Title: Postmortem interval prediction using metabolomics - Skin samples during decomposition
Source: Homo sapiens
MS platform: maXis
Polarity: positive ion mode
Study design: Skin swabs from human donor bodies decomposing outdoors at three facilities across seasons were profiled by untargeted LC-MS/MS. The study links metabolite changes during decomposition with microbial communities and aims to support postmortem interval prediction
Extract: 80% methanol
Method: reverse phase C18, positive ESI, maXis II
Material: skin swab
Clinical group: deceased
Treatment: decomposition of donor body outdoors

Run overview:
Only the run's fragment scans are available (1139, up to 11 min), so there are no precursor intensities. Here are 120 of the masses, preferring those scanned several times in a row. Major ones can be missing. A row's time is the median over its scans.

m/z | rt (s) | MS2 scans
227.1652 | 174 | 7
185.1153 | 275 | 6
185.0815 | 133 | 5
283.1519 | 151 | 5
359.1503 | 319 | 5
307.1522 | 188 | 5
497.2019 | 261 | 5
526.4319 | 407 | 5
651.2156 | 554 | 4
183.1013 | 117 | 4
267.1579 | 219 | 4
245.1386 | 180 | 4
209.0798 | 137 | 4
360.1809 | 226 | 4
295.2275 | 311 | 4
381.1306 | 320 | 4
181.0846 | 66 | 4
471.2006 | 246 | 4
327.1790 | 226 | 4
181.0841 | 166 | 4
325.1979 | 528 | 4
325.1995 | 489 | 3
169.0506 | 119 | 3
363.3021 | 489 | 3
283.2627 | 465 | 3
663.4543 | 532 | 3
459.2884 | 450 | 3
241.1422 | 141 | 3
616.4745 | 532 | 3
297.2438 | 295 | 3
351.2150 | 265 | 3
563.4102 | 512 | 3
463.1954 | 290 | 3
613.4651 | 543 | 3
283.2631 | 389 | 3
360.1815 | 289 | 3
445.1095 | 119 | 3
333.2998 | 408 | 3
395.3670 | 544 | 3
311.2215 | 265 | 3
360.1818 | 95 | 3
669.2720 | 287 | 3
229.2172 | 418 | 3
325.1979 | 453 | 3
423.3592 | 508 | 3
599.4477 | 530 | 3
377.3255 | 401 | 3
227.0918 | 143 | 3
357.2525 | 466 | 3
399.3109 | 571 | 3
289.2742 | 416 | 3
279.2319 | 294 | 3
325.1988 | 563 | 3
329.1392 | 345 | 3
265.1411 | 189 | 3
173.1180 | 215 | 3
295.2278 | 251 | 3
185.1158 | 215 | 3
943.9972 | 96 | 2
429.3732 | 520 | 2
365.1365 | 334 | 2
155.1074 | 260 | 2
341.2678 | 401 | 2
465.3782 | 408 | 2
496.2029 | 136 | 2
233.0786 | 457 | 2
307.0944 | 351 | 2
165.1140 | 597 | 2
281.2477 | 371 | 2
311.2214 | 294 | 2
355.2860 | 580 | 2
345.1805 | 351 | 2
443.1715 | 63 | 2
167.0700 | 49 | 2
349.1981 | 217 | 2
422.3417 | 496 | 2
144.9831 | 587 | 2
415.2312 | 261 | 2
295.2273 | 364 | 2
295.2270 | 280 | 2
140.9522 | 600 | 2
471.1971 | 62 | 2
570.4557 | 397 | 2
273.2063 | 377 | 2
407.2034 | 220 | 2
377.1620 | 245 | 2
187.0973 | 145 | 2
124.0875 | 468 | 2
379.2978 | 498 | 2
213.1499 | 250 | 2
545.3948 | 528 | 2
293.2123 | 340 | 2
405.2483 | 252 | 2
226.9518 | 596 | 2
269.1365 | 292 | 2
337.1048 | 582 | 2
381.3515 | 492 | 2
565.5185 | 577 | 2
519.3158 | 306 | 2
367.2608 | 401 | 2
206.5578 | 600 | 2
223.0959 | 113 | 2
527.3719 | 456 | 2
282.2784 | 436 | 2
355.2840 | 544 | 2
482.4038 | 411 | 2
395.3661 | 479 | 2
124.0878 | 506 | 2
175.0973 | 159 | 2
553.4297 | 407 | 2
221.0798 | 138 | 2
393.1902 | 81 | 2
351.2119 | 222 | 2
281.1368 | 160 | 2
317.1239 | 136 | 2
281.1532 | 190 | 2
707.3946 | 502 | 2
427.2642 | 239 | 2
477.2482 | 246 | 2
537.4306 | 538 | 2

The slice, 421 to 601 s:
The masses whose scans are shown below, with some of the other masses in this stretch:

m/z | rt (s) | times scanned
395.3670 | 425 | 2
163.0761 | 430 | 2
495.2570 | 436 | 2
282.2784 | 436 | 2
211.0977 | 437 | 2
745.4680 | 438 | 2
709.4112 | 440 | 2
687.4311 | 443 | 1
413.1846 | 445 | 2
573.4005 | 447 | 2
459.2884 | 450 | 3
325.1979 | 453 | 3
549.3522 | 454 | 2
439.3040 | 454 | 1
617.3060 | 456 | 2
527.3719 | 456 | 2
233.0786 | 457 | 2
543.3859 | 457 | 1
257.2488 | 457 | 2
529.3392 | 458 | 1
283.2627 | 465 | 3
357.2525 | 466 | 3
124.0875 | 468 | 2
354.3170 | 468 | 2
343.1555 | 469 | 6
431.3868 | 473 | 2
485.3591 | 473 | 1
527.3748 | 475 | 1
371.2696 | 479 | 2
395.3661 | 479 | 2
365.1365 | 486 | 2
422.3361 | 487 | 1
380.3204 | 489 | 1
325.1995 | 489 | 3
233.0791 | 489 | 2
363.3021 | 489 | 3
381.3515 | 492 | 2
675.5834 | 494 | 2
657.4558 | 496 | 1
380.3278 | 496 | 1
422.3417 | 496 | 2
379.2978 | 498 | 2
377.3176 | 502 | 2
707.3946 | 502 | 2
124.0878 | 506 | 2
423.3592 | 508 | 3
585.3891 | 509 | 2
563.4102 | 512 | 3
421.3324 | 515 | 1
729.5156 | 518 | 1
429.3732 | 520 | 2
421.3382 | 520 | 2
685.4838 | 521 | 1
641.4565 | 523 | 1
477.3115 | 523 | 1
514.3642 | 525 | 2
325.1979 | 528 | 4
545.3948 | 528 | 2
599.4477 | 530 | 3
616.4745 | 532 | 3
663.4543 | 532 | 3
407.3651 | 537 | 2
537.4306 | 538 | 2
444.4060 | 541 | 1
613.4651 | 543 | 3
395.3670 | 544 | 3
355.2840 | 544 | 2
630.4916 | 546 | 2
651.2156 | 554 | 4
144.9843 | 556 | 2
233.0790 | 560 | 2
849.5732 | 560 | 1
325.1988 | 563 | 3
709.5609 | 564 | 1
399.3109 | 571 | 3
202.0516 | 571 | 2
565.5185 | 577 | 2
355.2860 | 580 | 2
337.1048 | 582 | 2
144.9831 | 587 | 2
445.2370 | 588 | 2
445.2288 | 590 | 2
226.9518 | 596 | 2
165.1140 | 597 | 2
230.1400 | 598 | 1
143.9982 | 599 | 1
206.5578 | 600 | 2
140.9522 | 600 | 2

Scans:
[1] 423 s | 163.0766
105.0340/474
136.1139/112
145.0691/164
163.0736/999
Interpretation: Ion formula probably C10H11O2+. (p = 0.60).
Ranked candidates for C10H10O2 [M+H]+: Benzoylacetone, CC(=O)CC(=O)c1ccccc1 0.41; not listed 0.59
Fragment ions: 105.0340 C7H5O+ (loss of C3H6O); 163.0736 C10H11O2+ (precursor)

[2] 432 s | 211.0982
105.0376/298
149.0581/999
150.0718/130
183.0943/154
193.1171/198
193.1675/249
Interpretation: Composition C11H15O4+; not identified further. A better scan would help confirm this.

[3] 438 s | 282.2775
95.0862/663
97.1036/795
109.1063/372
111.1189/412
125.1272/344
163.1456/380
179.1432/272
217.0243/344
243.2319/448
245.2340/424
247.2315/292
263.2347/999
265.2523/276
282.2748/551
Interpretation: Mass differences fit NH3 to 265.2523. Low-mass fragments fit 95.0862 C7H11+. No confident formula. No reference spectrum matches.

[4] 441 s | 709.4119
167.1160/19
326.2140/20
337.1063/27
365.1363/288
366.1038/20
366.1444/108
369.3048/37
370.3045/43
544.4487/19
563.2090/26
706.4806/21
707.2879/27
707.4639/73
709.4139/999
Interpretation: No confident formula. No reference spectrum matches.

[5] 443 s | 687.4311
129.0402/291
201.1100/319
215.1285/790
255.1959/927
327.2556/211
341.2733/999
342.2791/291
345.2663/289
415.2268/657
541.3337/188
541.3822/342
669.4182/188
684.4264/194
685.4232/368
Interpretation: Mass differences fit H2O to 669.4182. Formula candidates: C37H59N4O8+, score 0.11. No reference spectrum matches.

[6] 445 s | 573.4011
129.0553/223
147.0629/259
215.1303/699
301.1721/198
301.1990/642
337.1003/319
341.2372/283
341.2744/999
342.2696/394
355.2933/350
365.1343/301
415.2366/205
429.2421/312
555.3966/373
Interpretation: Ion formula probably C31H57O9+. A better scan would help confirm this.

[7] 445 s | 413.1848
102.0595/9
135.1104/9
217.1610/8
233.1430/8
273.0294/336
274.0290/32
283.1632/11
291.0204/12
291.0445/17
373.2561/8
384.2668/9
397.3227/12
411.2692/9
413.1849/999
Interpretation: Tentatively Isodecyl diphenyl phosphate, CC(C)CCCCCCCOP(=O)(Oc1ccccc1)Oc1ccccc1 (C22H31O4P, [M+Na]+). (p = 0.53). Likely class: Organic phosphoric acids and derivatives.
Ranked candidates for C22H31O4P [M+Na]+: Isodecyl diphenyl phosphate, CC(C)CCCCCCCOP(=O)(Oc1ccccc1)Oc1ccccc1 0.53; decyl diphenyl phosphate, CCCCCCCCCCOP(=O)(Oc1ccccc1)Oc1ccccc1 0.10; 3,7-dimethyloctyl diphenyl phosphate, CC(C)CCCC(C)CCOP(=O)(Oc1ccccc1)Oc1ccccc1 0.03; not listed 0.34
Fragment ions: 273.0294 C12H11NaO4P+; 413.1849 C22H31NaO4P+ (precursor)

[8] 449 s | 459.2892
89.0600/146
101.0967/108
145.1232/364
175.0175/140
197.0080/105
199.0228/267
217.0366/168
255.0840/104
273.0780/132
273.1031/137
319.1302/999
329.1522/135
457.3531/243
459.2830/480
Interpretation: Ion formula probably C24H43O8+. A better scan would help confirm this.

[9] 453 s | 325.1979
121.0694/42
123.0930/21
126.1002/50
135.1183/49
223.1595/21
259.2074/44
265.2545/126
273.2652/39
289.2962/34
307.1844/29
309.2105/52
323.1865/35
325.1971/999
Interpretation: Low-mass fragments fit 135.1183 C10H15+, 123.0930 C7H11N2+. No confident formula. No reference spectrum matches.

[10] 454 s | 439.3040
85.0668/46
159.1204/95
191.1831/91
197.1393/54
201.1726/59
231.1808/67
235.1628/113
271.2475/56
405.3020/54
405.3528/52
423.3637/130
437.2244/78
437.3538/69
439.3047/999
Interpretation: No confident formula. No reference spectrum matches.

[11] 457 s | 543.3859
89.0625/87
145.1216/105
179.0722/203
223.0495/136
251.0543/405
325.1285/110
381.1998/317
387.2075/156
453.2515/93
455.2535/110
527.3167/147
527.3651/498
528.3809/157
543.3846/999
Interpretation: Composition C28H56NaO8+; not identified further. Another ion of the same compound would help confirm this.

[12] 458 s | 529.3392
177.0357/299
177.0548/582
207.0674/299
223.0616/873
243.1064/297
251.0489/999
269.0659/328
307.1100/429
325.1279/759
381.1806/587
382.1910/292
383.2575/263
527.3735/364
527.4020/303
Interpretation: Ion formula probably C28H49O9+. A better scan would help confirm this. Some main peaks are unassigned, so the spectrum may be mixed.

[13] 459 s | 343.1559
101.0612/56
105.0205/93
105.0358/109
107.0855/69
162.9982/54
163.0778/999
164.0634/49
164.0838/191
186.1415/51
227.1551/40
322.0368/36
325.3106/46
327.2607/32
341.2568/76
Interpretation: Composition C20H23O5+; not identified further. A better scan would help confirm this. Some main peaks are unassigned, so the spectrum may be mixed.

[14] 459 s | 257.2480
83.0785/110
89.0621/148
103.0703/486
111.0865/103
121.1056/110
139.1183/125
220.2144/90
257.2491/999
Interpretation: Composition C16H33O2+; not identified further. A better scan would help confirm this.

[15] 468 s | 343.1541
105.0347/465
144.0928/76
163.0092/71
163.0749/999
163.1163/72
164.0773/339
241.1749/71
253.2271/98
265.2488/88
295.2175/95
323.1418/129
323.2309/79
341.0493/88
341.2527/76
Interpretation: Tentatively Di(propylene glycol) dibenzoate, CC(COCC(C)OC(=O)c1ccccc1)OC(=O)c1ccccc1 (C20H22O5, [M+H]+). A better scan would help confirm this. (p = 0.50).
Ranked candidates for C20H22O5 [M+H]+: Di(propylene glycol) dibenzoate, CC(COCC(C)OC(=O)c1ccccc1)OC(=O)c1ccccc1 0.50; 2-(2-benzoyloxypropoxy)propyl benzoate, CC(COC(=O)c1ccccc1)OCC(C)OC(=O)c1ccccc1 0.05; not listed 0.45
Fragment ions: 105.0347 C7H5O+; 163.0749 C10H11O2+

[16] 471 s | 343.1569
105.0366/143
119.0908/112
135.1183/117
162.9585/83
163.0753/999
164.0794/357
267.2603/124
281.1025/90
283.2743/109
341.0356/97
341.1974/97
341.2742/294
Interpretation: Composition C20H23O5+; not identified further. A better scan would help confirm this.

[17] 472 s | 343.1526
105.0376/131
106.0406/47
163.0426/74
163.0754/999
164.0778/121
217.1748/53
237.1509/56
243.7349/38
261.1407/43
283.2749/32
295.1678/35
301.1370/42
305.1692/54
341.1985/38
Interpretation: Likely Di(propylene glycol) dibenzoate, CC(COCC(C)OC(=O)c1ccccc1)OC(=O)c1ccccc1 (C20H22O5, [M+H]+). A better scan would help confirm this. (p = 0.75).
Ranked candidates for C20H22O5 [M+H]+: Di(propylene glycol) dibenzoate, CC(COCC(C)OC(=O)c1ccccc1)OC(=O)c1ccccc1 0.75; 3-(3-benzoyloxypropoxy)propyl benzoate, O=C(OCCCOCCCOC(=O)c1ccccc1)c1ccccc1 0.06; 2-(2-benzoyloxypropoxy)propyl benzoate, CC(COC(=O)c1ccccc1)OCC(C)OC(=O)c1ccccc1 0.05; not listed 0.14
Fragment ions: 163.0754 C10H11O2+ (piece *CC(C)OC(=O)c1ccccc1)

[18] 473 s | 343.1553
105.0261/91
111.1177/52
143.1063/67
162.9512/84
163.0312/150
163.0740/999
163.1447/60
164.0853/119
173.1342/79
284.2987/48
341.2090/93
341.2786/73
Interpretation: Tentatively Di(propylene glycol) dibenzoate, CC(COCC(C)OC(=O)c1ccccc1)OC(=O)c1ccccc1 (C20H22O5, [M+H]+). A better scan would help confirm this. (p = 0.52).
Ranked candidates for C20H22O5 [M+H]+: Di(propylene glycol) dibenzoate, CC(COCC(C)OC(=O)c1ccccc1)OC(=O)c1ccccc1 0.52; 3-(3-benzoyloxypropoxy)propyl benzoate, O=C(OCCCOCCCOC(=O)c1ccccc1)c1ccccc1 0.10; 2-(2-benzoyloxypropoxy)propyl benzoate, CC(COC(=O)c1ccccc1)OCC(C)OC(=O)c1ccccc1 0.08; not listed 0.30
Fragment ions: 111.1177 C8H15+; 143.1063 C8H15O2+; 163.0740 C10H11O2+; 173.1342 C13H17+

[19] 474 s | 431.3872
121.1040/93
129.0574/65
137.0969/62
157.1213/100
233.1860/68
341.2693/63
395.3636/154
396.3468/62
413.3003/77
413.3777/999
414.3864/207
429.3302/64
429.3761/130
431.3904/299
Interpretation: Ion formula probably C29H51O2+. (p = 0.90).
Fragment ions: 137.0969 C9H13O+; 157.1213 C9H17O2+; 395.3636 C29H47+ (loss of 2 H2O); 413.3777 C29H49O+ (loss of H2O); 431.3904 C29H51O2+ (precursor)

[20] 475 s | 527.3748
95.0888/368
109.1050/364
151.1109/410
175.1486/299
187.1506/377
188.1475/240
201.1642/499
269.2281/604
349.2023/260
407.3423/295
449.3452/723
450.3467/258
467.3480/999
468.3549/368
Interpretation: Composition C33H51O5+; not identified further. A better scan would help confirm this. (p = 0.97).
Ranked candidates for C33H50O5 [M+H]+: COC(=O)C12CCC3(C)C(=CCC4C5(C)CCC(=O)C(C)(C)C5CCC43C)C1CC(C)(C)C(OC(C)=O)C2 0.06; COC(=O)C12CCC(C)=C(C=CC34OC3(C)CCC3C(C)(C)C(OC(C)=O)CCC34C)C1CC(C)(C)CC2 0.04; not listed 0.90
Fragment ions: 151.1109 C10H15O+; 175.1486 C13H19+; 201.1642 C15H21+; 269.2281 C20H29+; 349.2023 C20H29O5+; 449.3452 C31H45O2+ (loss of C2H6O3); 467.3480 C31H47O3+ (loss of C2H4O2)

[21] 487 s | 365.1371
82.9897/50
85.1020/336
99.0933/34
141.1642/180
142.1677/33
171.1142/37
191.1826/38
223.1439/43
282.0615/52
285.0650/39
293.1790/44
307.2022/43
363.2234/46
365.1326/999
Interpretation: Ion formula probably C20H22NaO5+. Another ion of the same compound would help confirm this.

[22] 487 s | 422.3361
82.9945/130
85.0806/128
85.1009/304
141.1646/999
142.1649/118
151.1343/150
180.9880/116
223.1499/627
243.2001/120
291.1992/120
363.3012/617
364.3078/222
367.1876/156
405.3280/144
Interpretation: Low-mass fragments fit 141.1646 C10H21+, 85.1009 C6H13+. No confident formula. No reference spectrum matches.

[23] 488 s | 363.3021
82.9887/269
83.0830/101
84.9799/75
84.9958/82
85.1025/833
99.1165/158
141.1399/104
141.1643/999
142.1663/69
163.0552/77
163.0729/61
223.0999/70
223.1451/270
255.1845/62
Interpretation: Ion formula probably C20H44O3P+. (p = 0.54).
Fragment ions: 82.9887 H4O3P+; 85.1025 C6H13+; 99.1165 C7H15+; 141.1643 C10H21+; 223.1451 C10H24O3P+

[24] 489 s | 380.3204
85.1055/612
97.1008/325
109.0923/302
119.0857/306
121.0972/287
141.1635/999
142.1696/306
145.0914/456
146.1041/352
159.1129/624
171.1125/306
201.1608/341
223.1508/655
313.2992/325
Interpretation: Low-mass fragments fit 141.1635 C10H21+, 97.1008 C7H13+. No confident formula. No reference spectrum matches.

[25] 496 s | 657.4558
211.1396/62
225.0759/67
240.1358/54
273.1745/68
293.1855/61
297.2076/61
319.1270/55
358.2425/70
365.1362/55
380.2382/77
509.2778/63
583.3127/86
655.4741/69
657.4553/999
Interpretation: Ion formula probably C34H66NaO10+. Another ion of the same compound would help confirm this.

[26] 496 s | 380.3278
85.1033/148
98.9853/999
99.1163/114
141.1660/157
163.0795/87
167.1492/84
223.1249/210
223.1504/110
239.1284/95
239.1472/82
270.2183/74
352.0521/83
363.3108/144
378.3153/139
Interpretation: Low-mass fragments fit 99.1163 C7H15+. No confident formula. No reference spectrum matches.

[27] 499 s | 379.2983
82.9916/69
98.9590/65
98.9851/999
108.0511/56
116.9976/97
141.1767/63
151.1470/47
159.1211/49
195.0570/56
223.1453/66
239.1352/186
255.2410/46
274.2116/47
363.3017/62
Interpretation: Ion formula probably C25H40NaO+. Another ion of the same compound would help confirm this. (p = 0.79)

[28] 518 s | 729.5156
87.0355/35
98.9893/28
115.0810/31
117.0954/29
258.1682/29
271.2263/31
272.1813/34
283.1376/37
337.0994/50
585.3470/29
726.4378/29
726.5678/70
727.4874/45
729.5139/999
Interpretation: Ion formula probably C38H74NaO11+. Another ion of the same compound would help confirm this.

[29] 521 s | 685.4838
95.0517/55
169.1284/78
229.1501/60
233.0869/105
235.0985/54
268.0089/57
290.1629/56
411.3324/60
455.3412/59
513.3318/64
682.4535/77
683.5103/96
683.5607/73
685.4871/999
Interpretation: Ion formula probably C36H70NaO10+. Another ion of the same compound would help confirm this.

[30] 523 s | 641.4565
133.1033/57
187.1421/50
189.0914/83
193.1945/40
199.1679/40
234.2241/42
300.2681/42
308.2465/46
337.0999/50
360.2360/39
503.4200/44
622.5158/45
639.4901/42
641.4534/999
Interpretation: Composition C34H66NaO9+; not identified further. Another ion of the same compound would help confirm this.

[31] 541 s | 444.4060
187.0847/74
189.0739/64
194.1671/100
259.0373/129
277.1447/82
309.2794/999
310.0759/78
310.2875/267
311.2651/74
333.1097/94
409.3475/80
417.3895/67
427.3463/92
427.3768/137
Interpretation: Formula candidates: C26H54NO4+, score 0.20. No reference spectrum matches.

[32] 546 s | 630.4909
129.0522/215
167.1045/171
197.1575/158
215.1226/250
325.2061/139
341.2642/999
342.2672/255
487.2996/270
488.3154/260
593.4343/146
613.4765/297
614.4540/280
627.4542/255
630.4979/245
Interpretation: Ion formula probably C35H68NO8+. A better scan would help confirm this. Some main peaks are unassigned, so the spectrum may be mixed.

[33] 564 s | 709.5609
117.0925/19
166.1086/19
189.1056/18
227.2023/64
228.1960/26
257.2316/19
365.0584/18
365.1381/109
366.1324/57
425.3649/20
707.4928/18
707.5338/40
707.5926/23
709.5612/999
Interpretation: Ion formula probably C42H77O8+. Another ion of the same compound would help confirm this.

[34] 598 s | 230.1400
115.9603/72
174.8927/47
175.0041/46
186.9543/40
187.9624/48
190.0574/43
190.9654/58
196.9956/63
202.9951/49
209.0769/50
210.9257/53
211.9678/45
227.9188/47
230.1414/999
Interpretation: Ion formula probably C12H16N5+. Another ion of the same compound would help confirm this.

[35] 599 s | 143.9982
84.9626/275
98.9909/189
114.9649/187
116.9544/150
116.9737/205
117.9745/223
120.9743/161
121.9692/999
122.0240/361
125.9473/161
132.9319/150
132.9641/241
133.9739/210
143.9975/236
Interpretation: No confident formula. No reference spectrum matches.

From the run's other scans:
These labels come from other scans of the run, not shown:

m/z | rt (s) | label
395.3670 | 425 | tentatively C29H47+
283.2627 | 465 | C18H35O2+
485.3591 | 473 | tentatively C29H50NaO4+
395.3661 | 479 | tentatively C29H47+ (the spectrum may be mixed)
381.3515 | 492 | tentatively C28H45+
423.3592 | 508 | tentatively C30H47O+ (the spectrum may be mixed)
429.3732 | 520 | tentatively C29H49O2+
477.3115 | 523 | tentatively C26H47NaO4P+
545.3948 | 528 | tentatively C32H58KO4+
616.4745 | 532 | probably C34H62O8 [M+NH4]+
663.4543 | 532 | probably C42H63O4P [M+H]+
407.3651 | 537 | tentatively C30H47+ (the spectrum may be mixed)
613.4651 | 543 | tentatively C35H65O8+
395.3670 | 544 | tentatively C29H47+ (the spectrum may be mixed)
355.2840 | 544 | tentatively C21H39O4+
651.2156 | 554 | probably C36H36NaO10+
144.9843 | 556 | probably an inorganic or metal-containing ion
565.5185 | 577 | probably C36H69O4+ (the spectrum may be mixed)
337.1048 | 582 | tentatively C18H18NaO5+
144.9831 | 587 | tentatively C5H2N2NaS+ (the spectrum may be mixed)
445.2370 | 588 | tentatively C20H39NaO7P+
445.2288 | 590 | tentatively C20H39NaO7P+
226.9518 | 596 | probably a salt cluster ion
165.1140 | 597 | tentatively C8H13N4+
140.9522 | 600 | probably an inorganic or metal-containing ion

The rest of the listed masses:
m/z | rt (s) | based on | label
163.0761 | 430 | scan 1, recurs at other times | tentatively C10H11O2+ (perhaps background, or a peak's tail)
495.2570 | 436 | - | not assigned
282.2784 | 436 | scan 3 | not assigned
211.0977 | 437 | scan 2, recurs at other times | probably C11H15O4+ (perhaps background, or a peak's tail)
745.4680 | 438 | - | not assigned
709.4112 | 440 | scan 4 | not assigned
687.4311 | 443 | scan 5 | not assigned
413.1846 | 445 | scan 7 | tentatively Isodecyl diphenyl phosphate, C22H31O4P [M+Na]+, usually a lab contaminant
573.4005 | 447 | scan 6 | tentatively C31H57O9+
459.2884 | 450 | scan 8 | tentatively C24H43O8+
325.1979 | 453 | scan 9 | not assigned
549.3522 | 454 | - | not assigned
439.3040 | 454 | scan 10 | not assigned
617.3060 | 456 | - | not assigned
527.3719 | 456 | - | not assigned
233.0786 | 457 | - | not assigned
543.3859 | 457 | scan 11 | probably C28H56NaO8+
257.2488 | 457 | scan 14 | probably C16H33O2+
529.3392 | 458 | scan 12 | tentatively C28H49O9+ (the spectrum may be mixed)
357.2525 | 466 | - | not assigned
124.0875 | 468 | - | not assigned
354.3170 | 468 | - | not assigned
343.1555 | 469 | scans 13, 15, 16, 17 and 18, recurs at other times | likely Di(propylene glycol) dibenzoate, C20H22O5 [M+H]+, usually a lab contaminant (perhaps background, or a peak's tail)
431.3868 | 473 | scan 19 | tentatively C29H51O2+
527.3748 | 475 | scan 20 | probably C33H51O5+
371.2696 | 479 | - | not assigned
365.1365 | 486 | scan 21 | tentatively C20H22NaO5+
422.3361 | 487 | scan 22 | not assigned
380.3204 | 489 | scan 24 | not assigned
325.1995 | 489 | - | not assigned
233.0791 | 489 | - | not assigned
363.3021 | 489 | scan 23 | tentatively C20H44O3P+
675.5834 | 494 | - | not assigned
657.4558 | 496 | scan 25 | tentatively C34H66NaO10+
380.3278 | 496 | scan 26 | not assigned
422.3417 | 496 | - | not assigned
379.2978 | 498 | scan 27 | tentatively C25H40NaO+
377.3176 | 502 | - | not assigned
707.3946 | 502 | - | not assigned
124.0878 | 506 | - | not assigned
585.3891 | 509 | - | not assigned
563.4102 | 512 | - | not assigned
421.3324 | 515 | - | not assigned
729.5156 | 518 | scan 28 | tentatively C38H74NaO11+
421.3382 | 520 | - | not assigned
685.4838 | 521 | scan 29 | tentatively C36H70NaO10+
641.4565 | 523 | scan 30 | probably C34H66NaO9+
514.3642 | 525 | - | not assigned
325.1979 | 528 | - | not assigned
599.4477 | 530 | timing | probably [M+H]+ of the molecule that gives 616.4745 (C34H62O8)
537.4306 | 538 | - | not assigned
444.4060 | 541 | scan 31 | not assigned
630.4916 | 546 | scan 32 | tentatively C35H68NO8+ (the spectrum may be mixed)
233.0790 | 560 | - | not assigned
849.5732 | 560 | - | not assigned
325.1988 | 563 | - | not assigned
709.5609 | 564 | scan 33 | tentatively C42H77O8+
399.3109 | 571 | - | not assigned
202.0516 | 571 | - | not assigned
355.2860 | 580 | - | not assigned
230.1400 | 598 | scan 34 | tentatively C12H16N5+
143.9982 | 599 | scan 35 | not assigned
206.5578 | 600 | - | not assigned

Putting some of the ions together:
- At 532 s, 2 masses probably come from one molecule, C34H62O8: 616.4745 [M+NH4]+ and 599.4477 [M+H]+.